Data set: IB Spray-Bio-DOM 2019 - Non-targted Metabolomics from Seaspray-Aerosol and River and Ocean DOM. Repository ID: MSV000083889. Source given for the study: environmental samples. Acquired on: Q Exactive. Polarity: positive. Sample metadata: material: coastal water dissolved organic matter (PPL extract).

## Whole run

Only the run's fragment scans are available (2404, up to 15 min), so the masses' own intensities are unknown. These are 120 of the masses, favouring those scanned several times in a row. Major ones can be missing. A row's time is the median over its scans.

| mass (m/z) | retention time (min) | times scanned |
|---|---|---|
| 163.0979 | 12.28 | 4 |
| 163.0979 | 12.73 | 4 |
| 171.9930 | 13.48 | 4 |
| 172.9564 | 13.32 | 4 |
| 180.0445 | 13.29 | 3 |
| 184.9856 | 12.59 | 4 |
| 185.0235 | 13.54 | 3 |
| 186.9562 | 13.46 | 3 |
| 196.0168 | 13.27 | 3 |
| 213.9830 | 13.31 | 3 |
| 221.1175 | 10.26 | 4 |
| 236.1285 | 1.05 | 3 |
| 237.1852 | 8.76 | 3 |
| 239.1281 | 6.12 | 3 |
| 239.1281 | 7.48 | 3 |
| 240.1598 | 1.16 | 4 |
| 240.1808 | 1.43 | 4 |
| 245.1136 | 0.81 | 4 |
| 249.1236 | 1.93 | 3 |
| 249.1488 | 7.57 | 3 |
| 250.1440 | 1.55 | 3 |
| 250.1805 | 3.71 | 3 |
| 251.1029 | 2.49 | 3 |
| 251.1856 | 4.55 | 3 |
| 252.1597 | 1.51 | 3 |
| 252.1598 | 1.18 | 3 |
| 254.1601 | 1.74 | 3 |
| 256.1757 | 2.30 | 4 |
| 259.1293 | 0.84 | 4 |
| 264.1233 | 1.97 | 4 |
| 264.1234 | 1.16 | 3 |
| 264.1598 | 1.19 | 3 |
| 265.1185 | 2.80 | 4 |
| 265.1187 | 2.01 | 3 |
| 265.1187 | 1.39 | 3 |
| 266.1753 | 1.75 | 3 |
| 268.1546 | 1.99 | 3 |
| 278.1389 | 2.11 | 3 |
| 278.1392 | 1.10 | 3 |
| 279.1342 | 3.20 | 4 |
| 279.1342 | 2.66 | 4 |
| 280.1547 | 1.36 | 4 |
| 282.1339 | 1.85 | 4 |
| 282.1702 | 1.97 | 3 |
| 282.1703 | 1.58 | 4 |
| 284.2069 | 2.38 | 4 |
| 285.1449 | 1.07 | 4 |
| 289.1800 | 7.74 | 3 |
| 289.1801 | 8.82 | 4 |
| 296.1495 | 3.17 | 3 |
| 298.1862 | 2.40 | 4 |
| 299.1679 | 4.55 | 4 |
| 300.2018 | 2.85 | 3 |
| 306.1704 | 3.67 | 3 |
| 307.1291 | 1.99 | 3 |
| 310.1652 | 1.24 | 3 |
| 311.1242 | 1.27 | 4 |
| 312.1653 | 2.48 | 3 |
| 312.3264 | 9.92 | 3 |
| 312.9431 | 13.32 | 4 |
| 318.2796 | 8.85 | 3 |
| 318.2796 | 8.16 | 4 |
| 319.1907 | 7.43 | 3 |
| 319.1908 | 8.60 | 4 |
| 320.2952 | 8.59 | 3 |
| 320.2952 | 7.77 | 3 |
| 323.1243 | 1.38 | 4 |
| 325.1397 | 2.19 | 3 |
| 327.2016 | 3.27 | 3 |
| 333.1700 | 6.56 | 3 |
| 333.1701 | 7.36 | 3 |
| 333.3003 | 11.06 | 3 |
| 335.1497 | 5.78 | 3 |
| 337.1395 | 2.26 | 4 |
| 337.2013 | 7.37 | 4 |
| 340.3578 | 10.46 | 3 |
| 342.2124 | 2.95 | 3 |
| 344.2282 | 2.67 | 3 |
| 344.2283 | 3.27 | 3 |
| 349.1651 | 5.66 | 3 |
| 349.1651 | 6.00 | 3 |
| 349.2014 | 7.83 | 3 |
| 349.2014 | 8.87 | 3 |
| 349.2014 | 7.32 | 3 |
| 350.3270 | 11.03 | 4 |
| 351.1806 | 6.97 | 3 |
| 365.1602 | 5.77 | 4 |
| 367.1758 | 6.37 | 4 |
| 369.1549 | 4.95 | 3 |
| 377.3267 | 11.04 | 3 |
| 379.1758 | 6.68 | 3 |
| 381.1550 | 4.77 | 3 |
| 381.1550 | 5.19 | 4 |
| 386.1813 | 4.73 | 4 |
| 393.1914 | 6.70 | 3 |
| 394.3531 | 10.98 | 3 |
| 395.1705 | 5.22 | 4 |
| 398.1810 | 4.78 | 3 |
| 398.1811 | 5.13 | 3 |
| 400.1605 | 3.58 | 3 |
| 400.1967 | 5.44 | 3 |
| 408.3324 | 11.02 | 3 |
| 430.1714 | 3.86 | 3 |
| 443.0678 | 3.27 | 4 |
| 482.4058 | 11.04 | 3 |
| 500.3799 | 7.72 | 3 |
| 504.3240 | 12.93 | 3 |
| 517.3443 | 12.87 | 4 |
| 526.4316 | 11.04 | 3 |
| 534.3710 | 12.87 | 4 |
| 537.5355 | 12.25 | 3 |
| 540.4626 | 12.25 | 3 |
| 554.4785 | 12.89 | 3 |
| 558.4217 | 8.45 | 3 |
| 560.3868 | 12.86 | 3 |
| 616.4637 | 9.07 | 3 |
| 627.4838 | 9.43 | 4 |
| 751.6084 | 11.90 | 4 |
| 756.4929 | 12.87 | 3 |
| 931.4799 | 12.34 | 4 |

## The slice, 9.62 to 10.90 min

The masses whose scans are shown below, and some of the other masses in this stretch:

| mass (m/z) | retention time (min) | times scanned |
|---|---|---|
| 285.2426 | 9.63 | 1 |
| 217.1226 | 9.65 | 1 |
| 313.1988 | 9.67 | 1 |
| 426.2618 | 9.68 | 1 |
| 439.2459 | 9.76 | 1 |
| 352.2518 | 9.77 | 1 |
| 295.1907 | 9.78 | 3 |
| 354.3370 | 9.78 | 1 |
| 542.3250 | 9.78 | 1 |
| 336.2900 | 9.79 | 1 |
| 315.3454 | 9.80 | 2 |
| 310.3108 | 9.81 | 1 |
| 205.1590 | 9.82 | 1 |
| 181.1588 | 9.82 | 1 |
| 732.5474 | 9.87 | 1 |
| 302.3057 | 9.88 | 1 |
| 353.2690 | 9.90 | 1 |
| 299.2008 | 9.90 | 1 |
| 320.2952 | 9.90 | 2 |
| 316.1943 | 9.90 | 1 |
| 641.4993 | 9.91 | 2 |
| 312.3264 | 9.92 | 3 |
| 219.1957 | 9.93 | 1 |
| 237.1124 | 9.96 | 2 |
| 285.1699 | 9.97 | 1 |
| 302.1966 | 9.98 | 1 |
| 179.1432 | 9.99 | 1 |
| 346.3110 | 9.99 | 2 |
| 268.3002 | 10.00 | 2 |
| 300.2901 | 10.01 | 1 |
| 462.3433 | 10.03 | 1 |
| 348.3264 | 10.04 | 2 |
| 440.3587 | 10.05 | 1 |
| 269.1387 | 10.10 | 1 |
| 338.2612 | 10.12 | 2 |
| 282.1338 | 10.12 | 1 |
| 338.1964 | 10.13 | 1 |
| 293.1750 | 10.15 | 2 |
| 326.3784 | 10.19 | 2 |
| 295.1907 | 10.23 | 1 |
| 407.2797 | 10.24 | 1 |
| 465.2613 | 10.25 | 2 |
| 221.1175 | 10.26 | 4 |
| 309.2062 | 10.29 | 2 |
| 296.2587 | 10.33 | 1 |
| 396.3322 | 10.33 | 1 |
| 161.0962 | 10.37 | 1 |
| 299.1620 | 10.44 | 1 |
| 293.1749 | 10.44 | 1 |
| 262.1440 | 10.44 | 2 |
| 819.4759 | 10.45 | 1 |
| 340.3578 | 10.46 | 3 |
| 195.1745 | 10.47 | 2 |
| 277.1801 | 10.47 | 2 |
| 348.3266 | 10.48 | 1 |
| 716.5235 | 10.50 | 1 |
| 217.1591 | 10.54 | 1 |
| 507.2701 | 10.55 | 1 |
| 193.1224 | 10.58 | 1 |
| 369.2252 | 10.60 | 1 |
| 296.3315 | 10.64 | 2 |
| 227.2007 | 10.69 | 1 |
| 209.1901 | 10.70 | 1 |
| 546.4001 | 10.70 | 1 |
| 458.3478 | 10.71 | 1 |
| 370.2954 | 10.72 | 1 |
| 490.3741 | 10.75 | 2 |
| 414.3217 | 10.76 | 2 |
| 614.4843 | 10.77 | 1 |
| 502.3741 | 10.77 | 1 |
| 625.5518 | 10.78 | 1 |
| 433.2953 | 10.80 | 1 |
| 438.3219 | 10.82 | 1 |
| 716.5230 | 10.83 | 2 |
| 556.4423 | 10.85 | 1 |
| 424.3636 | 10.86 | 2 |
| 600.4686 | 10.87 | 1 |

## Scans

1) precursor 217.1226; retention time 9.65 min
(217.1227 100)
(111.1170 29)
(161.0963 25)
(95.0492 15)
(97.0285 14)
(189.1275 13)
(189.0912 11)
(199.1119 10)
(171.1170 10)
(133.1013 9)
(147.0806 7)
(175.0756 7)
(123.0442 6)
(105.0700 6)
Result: Composition C14H17O2+; not identified further. (p = 1.00).
Peak formulas, by exact mass: 217.1227 precursor | 199.1119 C14H15O+ (H2O lost) | 189.1275 C13H17O+ (CO lost) | 189.0912 C12H13O2+ (C2H4 lost) | 175.0756 C11H11O2+ (C3H6 lost) | 171.1170 C13H15+ (CH2O2 lost) | 161.0963 C11H13O+ (C3H4O lost) | 147.0806 C10H11O+ (C4H6O lost) | 133.1013 C10H13+ (C4H4O2 lost) | 123.0442 C7H7O2+ (C7H10 lost) | 105.0700 C8H9+ | 97.0285 C5H5O2+ | 95.0492 C6H7O+

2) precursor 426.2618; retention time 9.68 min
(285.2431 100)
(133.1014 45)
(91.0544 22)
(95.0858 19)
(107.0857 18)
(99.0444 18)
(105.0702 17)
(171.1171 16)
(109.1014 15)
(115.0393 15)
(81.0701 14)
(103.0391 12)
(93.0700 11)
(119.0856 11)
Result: LPE 14:0, C19H40NO7P, [M+H]+; lysophosphatidylethanolamine by its class-specific fragments. The spectrum gives chain length, not branching or attachment site.
Peak formulas, by exact mass: 285.2431 C17H33O3+ | 171.1171 C13H15+ | 133.1014 C10H13+ | 119.0856 C9H11+ | 115.0393 C5H7O3+ | 109.1014 C8H13+ | 107.0857 C8H11+ | 105.0702 C8H9+ | 103.0391 C4H7O3+ | 99.0444 C5H7O2+ | 95.0858 C7H11+ | 93.0700 C7H9+ | 91.0544 C7H7+ | 81.0701 C6H9+

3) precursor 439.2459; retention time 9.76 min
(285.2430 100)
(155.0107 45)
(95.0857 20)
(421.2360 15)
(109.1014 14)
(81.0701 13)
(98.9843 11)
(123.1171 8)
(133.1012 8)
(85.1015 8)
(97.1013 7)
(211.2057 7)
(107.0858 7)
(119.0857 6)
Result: Likely the lipid LPG 14:0 (C20H41O9P, [M+H-H2O]+). (p = 0.71).
Peak formulas, by exact mass: 421.2360 C20H38O7P+ (H2O lost) | 285.2430 C17H33O3+ | 211.2057 C14H27O+ | 155.0107 C3H8O5P+ | 133.1012 C10H13+ | 123.1171 C9H15+ | 119.0857 C9H11+ | 109.1014 C8H13+ | 107.0858 C8H11+ | 98.9843 H4O4P+ | 97.1013 C7H13+ | 95.0857 C7H11+ | 85.1015 C6H13+ | 81.0701 C6H9+

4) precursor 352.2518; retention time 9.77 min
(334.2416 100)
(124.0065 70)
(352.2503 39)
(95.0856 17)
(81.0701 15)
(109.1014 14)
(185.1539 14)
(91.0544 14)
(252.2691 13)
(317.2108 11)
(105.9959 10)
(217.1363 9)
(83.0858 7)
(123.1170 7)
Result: C17H38NO4S+; most likely C17H37NO4S as [M+H]+. No structure assigned. (p = 0.95). Likely class: Organic sulfonic acids and derivatives.
Peak formulas, by exact mass: 352.2503 precursor | 334.2416 C17H36NO3S+ (H2O lost) | 252.2691 C17H34N+ | 185.1539 C11H21O2+ | 124.0065 C2H6NO3S+ | 123.1170 C9H15+ | 109.1014 C8H13+ | 105.9959 C2H4NO2S+ | 95.0856 C7H11+ | 91.0544 C7H7+ | 83.0858 C6H11+ | 81.0701 C6H9+

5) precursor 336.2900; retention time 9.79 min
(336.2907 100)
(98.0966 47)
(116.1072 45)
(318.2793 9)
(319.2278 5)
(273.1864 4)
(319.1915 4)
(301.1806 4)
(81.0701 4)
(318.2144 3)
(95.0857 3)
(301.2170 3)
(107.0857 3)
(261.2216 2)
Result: C21H38NO2+; most likely C21H37NO2 as [M+H]+. No structure assigned. (p = 0.94).
Peak formulas, by exact mass: 336.2907 precursor | 318.2793 C21H36NO+ (H2O lost) | 261.2216 C18H29O+ (C3H9NO lost) | 116.1072 C6H14NO+ | 107.0857 C8H11+ | 98.0966 C6H12N+ | 95.0857 C7H11+ | 81.0701 C6H9+

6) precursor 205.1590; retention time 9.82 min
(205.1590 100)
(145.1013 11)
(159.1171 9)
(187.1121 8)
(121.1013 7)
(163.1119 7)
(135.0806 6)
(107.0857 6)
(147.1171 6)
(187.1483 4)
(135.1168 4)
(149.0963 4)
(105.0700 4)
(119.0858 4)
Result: Composition C14H21O+; not identified further. (p = 1.00).
Peak formulas, by exact mass: 205.1590 precursor | 187.1483 C14H19+ (H2O lost) | 163.1119 C11H15O+ (C3H6 lost) | 159.1171 C12H15+ (C2H6O lost) | 149.0963 C10H13O+ (C4H8 lost) | 147.1171 C11H15+ (C3H6O lost) | 145.1013 C11H13+ (C3H8O lost) | 135.1168 C10H15+ (C4H6O lost) | 135.0806 C9H11O+ (C5H10 lost) | 121.1013 C9H13+ (C5H8O lost) | 119.0858 C9H11+ (C5H10O lost) | 107.0857 C8H11+ (C6H10O lost) | 105.0700 C8H9+

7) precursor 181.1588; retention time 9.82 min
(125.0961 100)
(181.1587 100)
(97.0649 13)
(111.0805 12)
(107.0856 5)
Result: Composition C12H21O+; not identified further. Possibly formed in the source. (p = 1.00).
Peak formulas, by exact mass: 181.1587 precursor | 125.0961 C8H13O+ (C4H8 lost) | 111.0805 C7H11O+ (C5H10 lost) | 107.0856 C8H11+ (C4H10O lost) | 97.0649 C6H9O+ (C6H12 lost)

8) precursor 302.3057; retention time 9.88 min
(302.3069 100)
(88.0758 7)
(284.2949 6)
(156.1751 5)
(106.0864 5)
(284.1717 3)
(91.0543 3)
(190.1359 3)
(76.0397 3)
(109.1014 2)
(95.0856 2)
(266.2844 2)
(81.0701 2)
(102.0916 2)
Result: Composition C18H40NO2+; not identified further. (p = 1.00).
Peak formulas, by exact mass: 302.3069 precursor | 284.2949 C18H38NO+ (H2O lost) | 266.2844 C18H36N+ (2 H2O lost) | 156.1751 C10H22N+ | 109.1014 C8H13+ | 95.0856 C7H11+ | 81.0701 C6H9+

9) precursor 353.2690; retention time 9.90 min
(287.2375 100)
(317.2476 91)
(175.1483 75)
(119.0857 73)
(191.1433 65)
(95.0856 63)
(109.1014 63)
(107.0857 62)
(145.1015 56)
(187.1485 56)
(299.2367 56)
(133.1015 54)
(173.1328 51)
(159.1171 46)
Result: C21H37O4+; most likely C21H36O4 as [M+H]+. No structure assigned. (p = 0.96).
Peak formulas, by exact mass: 317.2476 C21H33O2+ (2 H2O lost) | 299.2367 C21H31O+ (3 H2O lost) | 287.2375 C20H31O+ | 191.1433 C13H19O+ | 187.1485 C14H19+ | 175.1483 C13H19+ | 173.1328 C13H17+ | 159.1171 C12H15+ | 145.1015 C11H13+ | 133.1015 C10H13+ | 119.0857 C9H11+ | 109.1014 C8H13+ | 107.0857 C8H11+ | 95.0856 C7H11+

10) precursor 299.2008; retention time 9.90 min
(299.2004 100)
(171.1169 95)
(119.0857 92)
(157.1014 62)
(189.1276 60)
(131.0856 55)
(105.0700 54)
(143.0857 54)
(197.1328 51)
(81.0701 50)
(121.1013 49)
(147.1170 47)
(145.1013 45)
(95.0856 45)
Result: Composition C20H27O2+; not identified further. (p = 1.00).
Peak formulas, by exact mass: 299.2004 precursor | 197.1328 C15H17+ | 189.1276 C13H17O+ | 171.1169 C13H15+ | 157.1014 C12H13+ | 147.1170 C11H15+ | 145.1013 C11H13+ | 143.0857 C11H11+ | 131.0856 C10H11+ | 121.1013 C9H13+ | 119.0857 C9H11+ | 105.0700 C8H9+ | 95.0856 C7H11+ | 81.0701 C6H9+

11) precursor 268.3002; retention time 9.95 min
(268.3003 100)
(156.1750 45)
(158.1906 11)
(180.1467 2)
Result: Composition C18H38N+; not identified further. (p = 1.00).
Peak formulas, by exact mass: 268.3003 precursor | 158.1906 C10H24N+ | 156.1750 C10H22N+

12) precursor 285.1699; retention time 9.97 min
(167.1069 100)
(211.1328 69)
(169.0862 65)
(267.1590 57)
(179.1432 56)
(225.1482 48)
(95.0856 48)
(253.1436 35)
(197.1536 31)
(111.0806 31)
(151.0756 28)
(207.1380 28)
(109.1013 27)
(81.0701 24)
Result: Composition C15H25O5+; not identified further. (p = 0.99).
Peak formulas, by exact mass: 267.1590 C15H23O4+ (H2O lost) | 253.1436 C14H21O4+ (CH4O lost) | 225.1482 C13H21O3+ (C2H4O2 lost) | 211.1328 C12H19O3+ (C3H6O2 lost) | 207.1380 C13H19O2+ (C2H6O3 lost) | 197.1536 C12H21O2+ (C3H4O3 lost) | 179.1432 C12H19O+ | 169.0862 C9H13O3+ | 167.1069 C10H15O2+ | 151.0756 C9H11O2+ | 111.0806 C7H11O+ | 109.1013 C8H13+ | 95.0856 C7H11+ | 81.0701 C6H9+

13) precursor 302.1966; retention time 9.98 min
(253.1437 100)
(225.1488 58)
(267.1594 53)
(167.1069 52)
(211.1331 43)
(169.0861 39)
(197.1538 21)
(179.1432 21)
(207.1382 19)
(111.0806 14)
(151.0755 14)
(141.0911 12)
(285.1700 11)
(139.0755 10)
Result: Composition C15H28NO5+; not identified further. (p = 1.00).
Peak formulas, by exact mass: 285.1700 C15H25O5+ (NH3 lost) | 267.1594 C15H23O4+ (H2O + NH3 lost) | 253.1437 C14H21O4+ | 225.1488 C13H21O3+ (C2H7NO2 lost) | 211.1331 C12H19O3+ (C3H9NO2 lost) | 207.1382 C13H19O2+ | 197.1538 C12H21O2+ | 179.1432 C12H19O+ | 169.0861 C9H13O3+ | 167.1069 C10H15O2+ | 151.0755 C9H11O2+ | 141.0911 C8H13O2+ | 139.0755 C8H11O2+ | 111.0806 C7H11O+

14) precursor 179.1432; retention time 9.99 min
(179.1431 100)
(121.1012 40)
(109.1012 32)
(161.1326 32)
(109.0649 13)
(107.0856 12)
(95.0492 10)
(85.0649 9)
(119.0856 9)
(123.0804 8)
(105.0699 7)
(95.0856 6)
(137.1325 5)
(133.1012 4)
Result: Composition C12H19O+; not identified further. (p = 1.00).
Peak formulas, by exact mass: 179.1431 precursor | 161.1326 C12H17+ (H2O lost) | 137.1325 C10H17+ (C2H2O lost) | 133.1012 C10H13+ (C2H6O lost) | 123.0804 C8H11O+ (C4H8 lost) | 121.1012 C9H13+ (C3H6O lost) | 119.0856 C9H11+ (C3H8O lost) | 109.1012 C8H13+ (C4H6O lost) | 109.0649 C7H9O+ (C5H10 lost) | 107.0856 C8H11+ (C4H8O lost) | 105.0699 C8H9+ (C4H10O lost) | 95.0856 C7H11+ (C5H8O lost) | 95.0492 C6H7O+ (C6H12 lost) | 85.0649 C5H9O+ (C7H10 lost)

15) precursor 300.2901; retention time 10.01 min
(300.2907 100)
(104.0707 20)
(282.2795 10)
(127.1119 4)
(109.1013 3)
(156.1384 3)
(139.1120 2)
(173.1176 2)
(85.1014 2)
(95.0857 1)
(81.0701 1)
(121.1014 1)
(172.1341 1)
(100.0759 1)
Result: C18H38NO2+; most likely C18H37NO2 as [M+H]+. No structure assigned. (p = 0.77).
Peak formulas, by exact mass: 300.2907 precursor | 282.2795 C18H36NO+ (H2O lost) | 172.1341 C9H18NO2+ | 156.1384 C9H18NO+ | 139.1120 C9H15O+ | 127.1119 C8H15O+ | 121.1014 C9H13+ | 109.1013 C8H13+ | 104.0707 C4H10NO2+ | 100.0759 C5H10NO+ | 95.0857 C7H11+ | 85.1014 C6H13+ | 81.0701 C6H9+

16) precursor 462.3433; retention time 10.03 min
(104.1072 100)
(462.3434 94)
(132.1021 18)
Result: Composition C24H48NO7+; not identified further. (p = 0.90).
Peak formulas, by exact mass: 462.3434 precursor | 132.1021 C6H14NO2+ | 104.1072 C5H14NO+

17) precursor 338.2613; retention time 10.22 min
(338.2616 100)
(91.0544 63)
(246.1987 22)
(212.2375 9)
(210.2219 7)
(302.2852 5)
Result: Composition C21H37ClN+; not identified further. (p = 1.00). Likely class: Benzene and substituted derivatives.
Peak formulas, by exact mass: 338.2616 precursor | 302.2852 C21H36N+ (HCl lost) | 246.1987 C14H29ClN+ (C7H8 lost) | 212.2375 C14H30N+ | 210.2219 C14H28N+ | 91.0544 C7H7+

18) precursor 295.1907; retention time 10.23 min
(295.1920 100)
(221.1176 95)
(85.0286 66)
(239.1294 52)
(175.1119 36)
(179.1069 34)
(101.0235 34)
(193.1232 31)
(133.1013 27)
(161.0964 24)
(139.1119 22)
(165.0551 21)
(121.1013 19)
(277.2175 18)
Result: C17H27O4+; most likely C17H26O4 as [M+H]+. No structure assigned. (p = 0.83).
Peak formulas, by exact mass: 295.1920 precursor | 221.1176 C13H17O3+ (C4H10O lost) | 193.1232 C12H17O2+ | 179.1069 C11H15O2+ | 175.1119 C12H15O+ | 165.0551 C9H9O3+ | 161.0964 C11H13O+ | 139.1119 C9H15O+ | 133.1013 C10H13+ | 121.1013 C9H13+ | 101.0235 C4H5O3+ | 85.0286 C4H5O2+

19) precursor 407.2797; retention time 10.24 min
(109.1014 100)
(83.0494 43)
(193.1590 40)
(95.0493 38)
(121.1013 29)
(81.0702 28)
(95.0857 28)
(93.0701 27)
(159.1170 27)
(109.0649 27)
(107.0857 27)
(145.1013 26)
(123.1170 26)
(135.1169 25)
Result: Composition C24H39O5+; not identified further. (p = 1.00).
Peak formulas, by exact mass: 193.1590 C13H21O+ | 159.1170 C12H15+ | 145.1013 C11H13+ | 135.1169 C10H15+ | 123.1170 C9H15+ | 121.1013 C9H13+ | 109.1014 C8H13+ | 109.0649 C7H9O+ | 107.0857 C8H11+ | 95.0857 C7H11+ | 95.0493 C6H7O+ | 93.0701 C7H9+ | 83.0494 C5H7O+ | 81.0702 C6H9+

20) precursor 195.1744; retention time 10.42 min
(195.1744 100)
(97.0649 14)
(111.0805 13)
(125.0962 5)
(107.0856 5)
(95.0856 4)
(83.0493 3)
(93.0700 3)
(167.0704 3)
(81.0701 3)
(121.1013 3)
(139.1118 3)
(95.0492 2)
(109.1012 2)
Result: Composition C13H23O+; not identified further. (p = 1.00).
Peak formulas, by exact mass: 195.1744 precursor | 139.1118 C9H15O+ (C4H8 lost) | 125.0962 C8H13O+ (C5H10 lost) | 121.1013 C9H13+ (C4H10O lost) | 111.0805 C7H11O+ (C6H12 lost) | 109.1012 C8H13+ (C5H10O lost) | 107.0856 C8H11+ (C5H12O lost) | 97.0649 C6H9O+ (C7H14 lost) | 95.0856 C7H11+ | 95.0492 C6H7O+ | 93.0700 C7H9+ | 83.0493 C5H7O+ | 81.0701 C6H9+

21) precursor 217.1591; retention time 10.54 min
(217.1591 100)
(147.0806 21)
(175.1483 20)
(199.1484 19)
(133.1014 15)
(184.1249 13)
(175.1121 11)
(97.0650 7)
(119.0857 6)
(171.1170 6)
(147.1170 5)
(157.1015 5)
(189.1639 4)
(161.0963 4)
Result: Composition C15H21O+; not identified further. (p = 1.00).
Peak formulas, by exact mass: 217.1591 precursor | 199.1484 C15H19+ (H2O lost) | 189.1639 C14H21+ (CO lost) | 184.1249 C14H16+• | 175.1483 C13H19+ (C2H2O lost) | 175.1121 C12H15O+ (C3H6 lost) | 171.1170 C13H15+ (C2H6O lost) | 161.0963 C11H13O+ (C4H8 lost) | 157.1015 C12H13+ (C3H8O lost) | 147.1170 C11H15+ (C4H6O lost) | 147.0806 C10H11O+ (C5H10 lost) | 133.1014 C10H13+ (C5H8O lost) | 119.0857 C9H11+ (C6H10O lost) | 97.0650 C6H9O+

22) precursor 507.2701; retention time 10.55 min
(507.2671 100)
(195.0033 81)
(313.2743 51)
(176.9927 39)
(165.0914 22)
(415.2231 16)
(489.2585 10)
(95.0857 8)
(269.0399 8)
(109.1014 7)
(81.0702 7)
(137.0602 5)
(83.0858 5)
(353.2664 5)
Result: Likely the lipid LPG 16:0 (C22H45O9P, [M+Na]+). (p = 0.90).
Peak formulas, by exact mass: 507.2671 precursor | 489.2585 C22H43NaO8P+ (H2O lost) | 415.2231 C19H37NaO6P+ (C3H8O3 lost) | 353.2664 C19H38NaO4+ | 313.2743 C19H37O3+ | 269.0399 C6H15NaO8P+ | 195.0033 C3H9NaO6P+ | 176.9927 C3H7NaO5P+ | 165.0914 C10H13O2+ | 137.0602 C8H9O2+ | 109.1014 C8H13+ | 95.0857 C7H11+ | 83.0858 C6H11+ | 81.0702 C6H9+

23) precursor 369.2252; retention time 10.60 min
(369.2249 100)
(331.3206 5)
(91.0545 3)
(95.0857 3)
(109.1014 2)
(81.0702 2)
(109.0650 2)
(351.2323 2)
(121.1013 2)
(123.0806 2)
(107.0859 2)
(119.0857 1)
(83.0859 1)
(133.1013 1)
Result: Best ion formula, uncertain: C18H34NaO6+. This spectrum alone may not be enough to confirm it. (p = 0.66).
Peak formulas, by exact mass: 369.2249 precursor | 133.1013 C10H13+ | 123.0806 C8H11O+ | 121.1013 C9H13+ | 119.0857 C9H11+ | 109.1014 C8H13+ | 109.0650 C7H9O+ | 107.0859 C8H11+ | 95.0857 C7H11+ | 91.0545 C7H7+ | 83.0859 C6H11+ | 81.0702 C6H9+

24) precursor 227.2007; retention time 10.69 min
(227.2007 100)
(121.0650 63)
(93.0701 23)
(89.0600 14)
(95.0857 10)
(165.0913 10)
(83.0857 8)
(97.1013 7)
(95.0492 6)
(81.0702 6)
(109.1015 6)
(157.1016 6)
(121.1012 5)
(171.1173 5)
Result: Composition C14H27O2+; not identified further.

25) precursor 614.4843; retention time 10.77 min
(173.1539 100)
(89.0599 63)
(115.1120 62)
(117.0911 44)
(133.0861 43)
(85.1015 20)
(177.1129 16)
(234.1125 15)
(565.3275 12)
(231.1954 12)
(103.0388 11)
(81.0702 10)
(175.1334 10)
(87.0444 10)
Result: C31H68NO10+; most likely C31H64O10 as [M+NH4]+. No structure assigned. (p = 0.93). Likely class: Organooxygen compounds.
Structure candidates for C31H64O10 [M+NH4]+, most likely first: CCCCOCC(C)OCC(C)OCC(C)OCC(C)OCC(C)OCC(C)OCC(C)OCC(C)OCC(C)O: 0.43 | CCCCOC(C)COC(C)COC(C)COC(C)COC(C)COC(C)COC(C)COC(C)COC(C)CO: 0.14 | none of these: 0.43
Peak formulas, by exact mass: 234.1125 C13H16NO3+ | 231.1954 C13H27O3+ | 177.1129 C8H17O4+ | 175.1334 C9H19O3+ | 173.1539 C10H21O2+ | 133.0861 C6H13O3+ | 117.0911 C6H13O2+ | 115.1120 C7H15O+ | 103.0388 C4H7O3+ | 89.0599 C4H9O2+ | 87.0444 C4H7O2+ | 85.1015 C6H13+ | 81.0702 C6H9+

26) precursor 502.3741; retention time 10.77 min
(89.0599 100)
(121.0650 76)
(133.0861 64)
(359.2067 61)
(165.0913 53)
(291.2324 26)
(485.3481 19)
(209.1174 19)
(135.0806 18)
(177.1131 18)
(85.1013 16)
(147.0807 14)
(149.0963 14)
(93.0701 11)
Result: Composition C27H52NO7+; not identified further. (p = 1.00). Likely class: Benzene and substituted derivatives.
Peak formulas, by exact mass: 485.3481 C27H49O7+ (NH3 lost) | 359.2067 C18H31O7+ | 209.1174 C12H17O3+ | 165.0913 C10H13O2+ | 149.0963 C10H13O+ | 147.0807 C10H11O+ | 135.0806 C9H11O+ | 121.0650 C8H9O+ | 93.0701 C7H9+ | 85.1013 C6H13+

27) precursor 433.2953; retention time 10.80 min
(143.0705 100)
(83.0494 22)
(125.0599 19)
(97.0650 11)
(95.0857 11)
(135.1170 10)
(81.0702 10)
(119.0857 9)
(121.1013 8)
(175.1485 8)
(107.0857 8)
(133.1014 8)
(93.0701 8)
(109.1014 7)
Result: Composition C26H41O5+; not identified further. (p = 1.00).
Peak formulas, by exact mass: 175.1485 C13H19+ | 143.0705 C7H11O3+ | 135.1170 C10H15+ | 133.1014 C10H13+ | 125.0599 C7H9O2+ | 121.1013 C9H13+ | 119.0857 C9H11+ | 109.1014 C8H13+ | 107.0857 C8H11+ | 97.0650 C6H9O+ | 95.0857 C7H11+ | 93.0701 C7H9+ | 83.0494 C5H7O+ | 81.0702 C6H9+

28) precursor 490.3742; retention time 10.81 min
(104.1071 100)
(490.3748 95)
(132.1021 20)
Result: Composition C26H52NO7+; not identified further. (p = 0.99).
Peak formulas, by exact mass: 490.3748 precursor | 132.1021 C6H14NO2+ | 104.1071 C5H14NO+

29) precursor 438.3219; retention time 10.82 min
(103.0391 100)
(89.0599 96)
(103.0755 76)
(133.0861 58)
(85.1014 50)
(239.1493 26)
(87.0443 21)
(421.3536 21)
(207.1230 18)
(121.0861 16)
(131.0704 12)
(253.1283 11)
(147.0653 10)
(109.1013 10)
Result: Composition C25H44NO5+; not identified further. (p = 0.93).
Peak formulas, by exact mass: 207.1230 C9H19O5+ | 147.0653 C6H11O4+ | 131.0704 C6H11O3+ | 121.0861 C5H13O3+ | 109.1013 C8H13+ | 103.0755 C5H11O2+ | 103.0391 C4H7O3+ | 87.0443 C4H7O2+ | 85.1014 C6H13+

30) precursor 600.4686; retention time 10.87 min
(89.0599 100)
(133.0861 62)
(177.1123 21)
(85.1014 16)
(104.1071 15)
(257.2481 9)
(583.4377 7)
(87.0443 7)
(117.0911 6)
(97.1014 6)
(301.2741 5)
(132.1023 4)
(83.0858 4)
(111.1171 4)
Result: Composition C30H66NO10+; not identified further. (p = 1.00). Likely class: Organooxygen compounds.
Peak formulas, by exact mass: 301.2741 C18H37O3+ | 257.2481 C16H33O2+ | 177.1123 C8H17O4+ | 133.0861 C6H13O3+ | 117.0911 C6H13O2+ | 111.1171 C8H15+ | 97.1014 C7H13+ | 89.0599 C4H9O2+ | 87.0443 C4H7O2+ | 85.1014 C6H13+ | 83.0858 C6H11+

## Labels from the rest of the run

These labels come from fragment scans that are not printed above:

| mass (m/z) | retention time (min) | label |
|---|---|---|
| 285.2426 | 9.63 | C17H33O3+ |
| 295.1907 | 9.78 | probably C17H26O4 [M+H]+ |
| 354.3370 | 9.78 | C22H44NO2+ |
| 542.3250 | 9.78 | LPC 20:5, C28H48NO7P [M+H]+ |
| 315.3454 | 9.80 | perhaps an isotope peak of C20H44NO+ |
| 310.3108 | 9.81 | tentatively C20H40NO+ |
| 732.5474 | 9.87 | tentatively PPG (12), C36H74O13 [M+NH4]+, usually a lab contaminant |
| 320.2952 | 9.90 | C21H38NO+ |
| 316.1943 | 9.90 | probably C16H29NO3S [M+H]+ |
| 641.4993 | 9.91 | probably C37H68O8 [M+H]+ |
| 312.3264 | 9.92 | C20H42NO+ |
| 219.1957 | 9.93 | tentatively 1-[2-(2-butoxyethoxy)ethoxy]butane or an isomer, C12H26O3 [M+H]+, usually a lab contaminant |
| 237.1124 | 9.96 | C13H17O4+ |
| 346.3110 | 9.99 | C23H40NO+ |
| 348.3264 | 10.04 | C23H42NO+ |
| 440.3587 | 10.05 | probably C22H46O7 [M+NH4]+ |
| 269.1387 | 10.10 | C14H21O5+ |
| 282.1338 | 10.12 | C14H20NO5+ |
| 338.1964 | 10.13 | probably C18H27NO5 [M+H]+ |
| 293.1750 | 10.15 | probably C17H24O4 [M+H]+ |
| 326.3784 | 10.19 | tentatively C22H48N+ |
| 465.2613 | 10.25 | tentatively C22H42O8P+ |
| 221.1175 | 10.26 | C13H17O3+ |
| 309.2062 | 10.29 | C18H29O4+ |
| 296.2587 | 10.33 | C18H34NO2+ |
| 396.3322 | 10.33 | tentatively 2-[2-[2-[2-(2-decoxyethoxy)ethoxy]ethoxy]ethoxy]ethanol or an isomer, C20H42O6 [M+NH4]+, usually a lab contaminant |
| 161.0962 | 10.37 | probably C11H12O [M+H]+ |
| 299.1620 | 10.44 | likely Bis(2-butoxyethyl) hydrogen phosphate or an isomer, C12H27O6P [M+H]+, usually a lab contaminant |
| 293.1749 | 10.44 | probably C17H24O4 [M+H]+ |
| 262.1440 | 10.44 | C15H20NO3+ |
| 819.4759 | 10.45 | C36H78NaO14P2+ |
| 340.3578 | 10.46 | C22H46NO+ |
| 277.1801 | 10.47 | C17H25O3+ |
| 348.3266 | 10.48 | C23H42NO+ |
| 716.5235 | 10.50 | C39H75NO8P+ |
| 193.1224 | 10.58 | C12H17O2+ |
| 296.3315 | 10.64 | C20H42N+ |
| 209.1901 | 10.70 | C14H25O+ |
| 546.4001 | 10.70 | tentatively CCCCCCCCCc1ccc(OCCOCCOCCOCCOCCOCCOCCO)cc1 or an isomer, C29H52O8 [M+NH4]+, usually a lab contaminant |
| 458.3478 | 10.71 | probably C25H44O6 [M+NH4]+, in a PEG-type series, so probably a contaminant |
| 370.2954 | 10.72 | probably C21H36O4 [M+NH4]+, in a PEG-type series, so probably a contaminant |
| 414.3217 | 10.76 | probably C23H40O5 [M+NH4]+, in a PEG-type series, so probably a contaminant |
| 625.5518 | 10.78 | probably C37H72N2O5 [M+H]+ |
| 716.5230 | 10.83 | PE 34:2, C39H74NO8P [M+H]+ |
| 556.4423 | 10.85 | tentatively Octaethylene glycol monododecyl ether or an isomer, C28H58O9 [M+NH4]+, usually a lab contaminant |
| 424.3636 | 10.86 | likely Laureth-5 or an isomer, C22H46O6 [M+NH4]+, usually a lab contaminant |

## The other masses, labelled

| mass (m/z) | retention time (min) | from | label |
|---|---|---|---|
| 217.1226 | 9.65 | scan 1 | C14H17O2+ |
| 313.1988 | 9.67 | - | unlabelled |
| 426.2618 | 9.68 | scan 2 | LPE 14:0, C19H40NO7P [M+H]+ |
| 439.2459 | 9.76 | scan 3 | likely LPG 14:0, C20H41O9P [M+H-H2O]+ |
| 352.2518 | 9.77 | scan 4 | probably C17H37NO4S [M+H]+ |
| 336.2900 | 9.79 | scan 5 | probably C21H37NO2 [M+H]+ |
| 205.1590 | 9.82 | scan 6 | C14H21O+ |
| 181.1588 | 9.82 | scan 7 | C12H21O+ |
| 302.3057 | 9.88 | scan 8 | C18H40NO2+ |
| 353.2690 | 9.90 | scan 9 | probably C21H36O4 [M+H]+ |
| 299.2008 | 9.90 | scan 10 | C20H27O2+ |
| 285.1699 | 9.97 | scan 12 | C15H25O5+ |
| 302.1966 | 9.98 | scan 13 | C15H28NO5+ |
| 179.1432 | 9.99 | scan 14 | C12H19O+ |
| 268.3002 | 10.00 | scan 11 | C18H38N+ |
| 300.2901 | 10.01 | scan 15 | probably C18H37NO2 [M+H]+ |
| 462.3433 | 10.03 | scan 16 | C24H48NO7+ |
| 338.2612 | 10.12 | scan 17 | C21H37ClN+ |
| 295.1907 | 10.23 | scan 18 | probably C17H26O4 [M+H]+ |
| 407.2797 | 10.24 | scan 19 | C24H39O5+ |
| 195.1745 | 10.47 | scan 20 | C13H23O+ |
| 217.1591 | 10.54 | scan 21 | C15H21O+ |
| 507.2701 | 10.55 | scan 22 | likely LPG 16:0, C22H45O9P [M+Na]+ |
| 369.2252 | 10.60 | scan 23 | tentatively C18H34NaO6+ |
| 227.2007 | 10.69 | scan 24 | probably C14H27O2+ |
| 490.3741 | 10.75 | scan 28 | C26H52NO7+ |
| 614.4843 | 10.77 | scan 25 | probably C31H64O10 [M+NH4]+ |
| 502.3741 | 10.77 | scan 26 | C27H52NO7+, in a PEG-type series, so probably a contaminant |
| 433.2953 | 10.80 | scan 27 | C26H41O5+ |
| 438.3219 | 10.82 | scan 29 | C25H44NO5+ |
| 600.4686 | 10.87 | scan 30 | C30H66NO10+, in a PEG-type series, so probably a contaminant |